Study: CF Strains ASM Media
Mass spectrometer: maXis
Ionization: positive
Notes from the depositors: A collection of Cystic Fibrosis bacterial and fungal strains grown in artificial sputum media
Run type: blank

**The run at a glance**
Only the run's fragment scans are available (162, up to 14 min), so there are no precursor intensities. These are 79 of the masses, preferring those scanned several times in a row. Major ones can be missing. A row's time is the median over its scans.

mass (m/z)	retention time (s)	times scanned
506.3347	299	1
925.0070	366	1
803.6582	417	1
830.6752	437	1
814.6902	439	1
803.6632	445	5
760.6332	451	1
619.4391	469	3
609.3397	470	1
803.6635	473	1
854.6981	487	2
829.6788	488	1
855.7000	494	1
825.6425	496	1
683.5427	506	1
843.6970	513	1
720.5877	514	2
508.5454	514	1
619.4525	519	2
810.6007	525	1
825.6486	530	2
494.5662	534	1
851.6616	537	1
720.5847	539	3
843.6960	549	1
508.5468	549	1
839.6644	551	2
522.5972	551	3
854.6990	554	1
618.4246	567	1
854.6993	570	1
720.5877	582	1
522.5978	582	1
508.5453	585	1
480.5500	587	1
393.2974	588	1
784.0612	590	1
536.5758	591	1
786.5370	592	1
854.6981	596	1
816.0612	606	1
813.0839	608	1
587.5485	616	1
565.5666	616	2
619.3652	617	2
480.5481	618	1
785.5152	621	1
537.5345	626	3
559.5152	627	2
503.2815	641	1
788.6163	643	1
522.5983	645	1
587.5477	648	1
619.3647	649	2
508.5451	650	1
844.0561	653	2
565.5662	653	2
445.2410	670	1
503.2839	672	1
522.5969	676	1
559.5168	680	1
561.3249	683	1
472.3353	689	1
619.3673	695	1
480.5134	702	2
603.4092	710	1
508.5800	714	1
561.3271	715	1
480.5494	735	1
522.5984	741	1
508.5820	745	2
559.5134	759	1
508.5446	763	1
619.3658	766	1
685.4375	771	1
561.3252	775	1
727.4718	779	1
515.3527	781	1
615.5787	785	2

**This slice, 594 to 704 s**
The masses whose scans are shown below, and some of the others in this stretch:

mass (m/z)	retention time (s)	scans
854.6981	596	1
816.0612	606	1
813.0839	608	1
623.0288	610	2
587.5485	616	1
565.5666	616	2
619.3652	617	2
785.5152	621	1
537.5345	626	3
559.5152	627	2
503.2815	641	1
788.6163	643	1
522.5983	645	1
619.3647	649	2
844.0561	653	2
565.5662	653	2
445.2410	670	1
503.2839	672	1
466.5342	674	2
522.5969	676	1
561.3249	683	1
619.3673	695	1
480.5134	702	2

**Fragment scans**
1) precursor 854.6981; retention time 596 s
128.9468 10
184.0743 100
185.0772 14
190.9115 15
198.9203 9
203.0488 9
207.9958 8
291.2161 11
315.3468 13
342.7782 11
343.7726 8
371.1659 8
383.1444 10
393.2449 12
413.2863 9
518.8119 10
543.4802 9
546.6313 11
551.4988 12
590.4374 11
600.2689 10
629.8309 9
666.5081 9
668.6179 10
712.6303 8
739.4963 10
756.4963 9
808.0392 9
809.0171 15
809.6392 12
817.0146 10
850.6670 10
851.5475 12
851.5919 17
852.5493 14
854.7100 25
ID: ether phosphatidylcholine; PC O-42:3; C50H96NO7P; [M+H]+.
Annotated peaks:
  854.7100 C50H97NO7P+ precursor
  809.6392 C48H90O7P+ (loss of C2H7N)
  543.4802 C36H63O3+

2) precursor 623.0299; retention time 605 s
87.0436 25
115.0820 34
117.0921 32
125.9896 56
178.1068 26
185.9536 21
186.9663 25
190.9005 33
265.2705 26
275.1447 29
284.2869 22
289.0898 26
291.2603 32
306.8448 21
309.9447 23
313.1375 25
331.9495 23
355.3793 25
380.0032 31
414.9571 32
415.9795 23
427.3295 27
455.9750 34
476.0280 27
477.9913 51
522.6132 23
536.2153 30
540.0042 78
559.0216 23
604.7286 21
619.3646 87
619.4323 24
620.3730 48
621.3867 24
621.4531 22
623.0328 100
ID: Fragments with one fitting formula: 117.0921 C6H13O2+, 87.0436 C4H7O2+. No confident formula. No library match.

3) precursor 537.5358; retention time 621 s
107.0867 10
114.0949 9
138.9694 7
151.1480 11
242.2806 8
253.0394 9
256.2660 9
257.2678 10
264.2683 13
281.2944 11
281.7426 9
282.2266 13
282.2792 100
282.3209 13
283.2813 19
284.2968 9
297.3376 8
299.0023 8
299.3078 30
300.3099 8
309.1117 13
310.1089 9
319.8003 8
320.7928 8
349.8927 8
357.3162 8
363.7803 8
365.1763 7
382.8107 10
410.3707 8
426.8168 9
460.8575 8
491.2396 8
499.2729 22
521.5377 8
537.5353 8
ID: Tentative composition C34H69N2O2+. Confidence 0.60.
Ranked candidates for C34H68N2O2 [M+H]+:
  N-[2-(hexadecanoylamino)ethyl]hexadecanamide, CCCCCCCCCCCCCCCC(=O)NCCNC(=O)CCCCCCCCCCCCCCC, p=29%
  2-hexyl-N-[2-(2-hexyldecanoylamino)ethyl]decanamide, CCCCCCCCC(CCCCCC)C(=O)NCCNC(=O)C(CCCCCC)CCCCCCCC, p=3%
  something else, p=68%
Annotated peaks:
  537.5353 C34H69N2O2+ precursor
  299.3078 C18H39N2O+
  284.2968 C18H38NO+
  282.2792 C18H36NO+
  281.2944 C18H37N2+
  264.2683 C18H34N+
  151.1480 C11H19+
  107.0867 C8H11+

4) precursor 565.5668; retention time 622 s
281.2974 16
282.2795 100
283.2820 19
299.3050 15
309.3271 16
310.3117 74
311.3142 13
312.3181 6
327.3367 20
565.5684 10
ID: Likely N-[2-(hexadecanoylamino)ethyl]octadecanamide, CCCCCCCCCCCCCCCCCC(=O)NCCNC(=O)CCCCCCCCCCCCCCC or a close isomer (C36H72N2O2, [M+H]+). Confidence 0.72.
Annotated peaks:
  565.5684 C36H73N2O2+ precursor
  327.3367 C20H43N2O+
  310.3117 C20H40NO+
  309.3271 C20H41N2+
  299.3050 C18H39N2O+
  282.2795 C18H36NO+
  281.2974 C18H37N2+

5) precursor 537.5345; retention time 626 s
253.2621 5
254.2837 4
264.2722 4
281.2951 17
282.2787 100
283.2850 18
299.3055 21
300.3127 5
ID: Tentatively N-[2-(hexadecanoylamino)ethyl]hexadecanamide, CCCCCCCCCCCCCCCC(=O)NCCNC(=O)CCCCCCCCCCCCCCC or a related isomer (C34H68N2O2, [M+H]+). Confidence 0.64. Class: Fatty Acyls.
Annotated peaks:
  299.3055 C18H39N2O+
  282.2787 C18H36NO+
  281.2951 C18H37N2+
  254.2837 C17H36N+
  253.2621 C16H33N2+

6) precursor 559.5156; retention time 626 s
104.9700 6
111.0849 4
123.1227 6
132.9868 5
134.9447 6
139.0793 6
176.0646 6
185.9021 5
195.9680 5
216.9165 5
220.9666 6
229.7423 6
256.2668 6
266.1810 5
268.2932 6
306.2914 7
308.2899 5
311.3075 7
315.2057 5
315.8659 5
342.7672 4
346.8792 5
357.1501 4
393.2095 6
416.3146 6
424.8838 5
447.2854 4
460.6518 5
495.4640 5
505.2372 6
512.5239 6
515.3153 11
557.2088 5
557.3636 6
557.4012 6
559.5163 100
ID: Appears at about the same time as scan 5, and the two masses fit one molecule, C34H68N2O2, as [M+H]+ there and [M+Na]+ here. The ion is then C34H68N2NaO2+.

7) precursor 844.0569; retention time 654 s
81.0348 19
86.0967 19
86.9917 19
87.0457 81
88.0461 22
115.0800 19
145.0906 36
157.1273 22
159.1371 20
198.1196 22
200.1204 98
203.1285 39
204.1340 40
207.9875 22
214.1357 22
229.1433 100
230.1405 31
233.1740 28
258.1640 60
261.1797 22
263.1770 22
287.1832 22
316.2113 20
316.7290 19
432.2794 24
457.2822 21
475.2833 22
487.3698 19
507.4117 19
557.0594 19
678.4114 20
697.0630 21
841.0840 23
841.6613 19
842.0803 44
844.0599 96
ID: Fragments with one fitting formula: 86.0967 C5H12N+, 81.0348 C5H5O+. Possible markers: 86.0967 (leucine or isoleucine immonium). No confident formula. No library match.

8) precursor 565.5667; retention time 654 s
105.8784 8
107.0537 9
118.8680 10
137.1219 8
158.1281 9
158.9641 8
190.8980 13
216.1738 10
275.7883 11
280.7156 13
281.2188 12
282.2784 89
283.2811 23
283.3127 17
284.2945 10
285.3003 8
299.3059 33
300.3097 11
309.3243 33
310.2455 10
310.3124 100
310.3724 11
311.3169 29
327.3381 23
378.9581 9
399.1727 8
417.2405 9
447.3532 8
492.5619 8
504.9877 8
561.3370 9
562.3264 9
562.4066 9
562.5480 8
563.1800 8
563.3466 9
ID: Tentative composition C36H73N2O2+. Confidence 0.67.
Ranked candidates for C36H72N2O2 [M+H]+:
  N-[2-(hexadecanoylamino)ethyl]octadecanamide, CCCCCCCCCCCCCCCCCC(=O)NCCNC(=O)CCCCCCCCCCCCCCC, p=29%
  N-[4-(hexadecanoylamino)butyl]hexadecanamide, CCCCCCCCCCCCCCCC(=O)NCCCCNC(=O)CCCCCCCCCCCCCCC, p=9%
  something else, p=62%
Annotated peaks:
  327.3381 C20H43N2O+
  310.3124 C20H40NO+
  309.3243 C20H41N2+
  299.3059 C18H39N2O+
  284.2945 C18H38NO+
  283.3127 C18H39N2+
  282.2784 C18H36NO+
  216.1738 C15H22N+

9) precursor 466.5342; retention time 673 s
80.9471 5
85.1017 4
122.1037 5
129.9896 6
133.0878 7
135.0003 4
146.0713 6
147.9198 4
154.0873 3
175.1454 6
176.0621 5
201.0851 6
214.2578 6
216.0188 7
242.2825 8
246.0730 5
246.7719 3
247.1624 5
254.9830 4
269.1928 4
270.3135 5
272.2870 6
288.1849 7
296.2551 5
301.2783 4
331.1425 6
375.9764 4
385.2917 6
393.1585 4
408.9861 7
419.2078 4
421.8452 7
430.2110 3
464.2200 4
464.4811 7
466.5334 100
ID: Tentative composition C32H68N+.

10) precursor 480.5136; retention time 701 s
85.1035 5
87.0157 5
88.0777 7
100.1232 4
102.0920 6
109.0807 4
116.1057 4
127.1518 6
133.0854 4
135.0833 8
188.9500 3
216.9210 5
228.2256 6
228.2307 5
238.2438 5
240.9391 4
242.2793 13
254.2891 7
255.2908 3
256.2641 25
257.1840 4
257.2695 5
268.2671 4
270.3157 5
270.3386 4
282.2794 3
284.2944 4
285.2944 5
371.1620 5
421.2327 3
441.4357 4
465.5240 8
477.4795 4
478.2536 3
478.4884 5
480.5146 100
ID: Tentative composition C32H66NO+.

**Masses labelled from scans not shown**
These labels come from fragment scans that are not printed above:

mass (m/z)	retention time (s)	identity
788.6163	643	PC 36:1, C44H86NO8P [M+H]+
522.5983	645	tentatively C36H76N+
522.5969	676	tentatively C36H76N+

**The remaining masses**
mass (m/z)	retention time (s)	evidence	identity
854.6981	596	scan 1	PC O-42:3, C50H96NO7P [M+H]+
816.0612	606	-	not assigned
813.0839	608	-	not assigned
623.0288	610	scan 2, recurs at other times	not assigned (perhaps background, or a peak's tail)
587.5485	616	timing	probably [M+Na]+ of the molecule that gives 565.5666 (likely N-[2-(hexadecanoylamino)ethyl]octadecanamide or an isomer), usually a lab contaminant
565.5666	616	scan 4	likely N-[2-(hexadecanoylamino)ethyl]octadecanamide or an isomer, C36H72N2O2 [M+H]+, usually a lab contaminant
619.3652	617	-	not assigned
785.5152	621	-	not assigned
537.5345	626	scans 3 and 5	tentatively N-[2-(hexadecanoylamino)ethyl]hexadecanamide or an isomer, C34H68N2O2 [M+H]+, usually a lab contaminant
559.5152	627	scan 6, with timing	probably [M+Na]+ of the molecule that gives 537.5345 (tentatively N-[2-(hexadecanoylamino)ethyl]hexadecanamide or an isomer), usually a lab contaminant
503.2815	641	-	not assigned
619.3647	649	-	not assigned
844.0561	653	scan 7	not assigned
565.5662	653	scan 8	tentatively C36H73N2O2+
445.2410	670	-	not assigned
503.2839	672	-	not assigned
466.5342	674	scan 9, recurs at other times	tentatively C32H68N+ (perhaps background, or a peak's tail)
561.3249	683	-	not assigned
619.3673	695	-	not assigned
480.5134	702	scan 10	tentatively C32H66NO+

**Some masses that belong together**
- At 616 s, 2 masses probably come from one molecule, likely N-[2-(hexadecanoylamino)ethyl]octadecanamide or an isomer (C36H72N2O2), usually a lab contaminant: 565.5666 [M+H]+ and 587.5485 [M+Na]+.
- At 626 s, 2 masses probably come from one molecule, tentatively N-[2-(hexadecanoylamino)ethyl]hexadecanamide or an isomer (C34H68N2O2), usually a lab contaminant: 537.5345 [M+H]+ and 559.5152 [M+Na]+.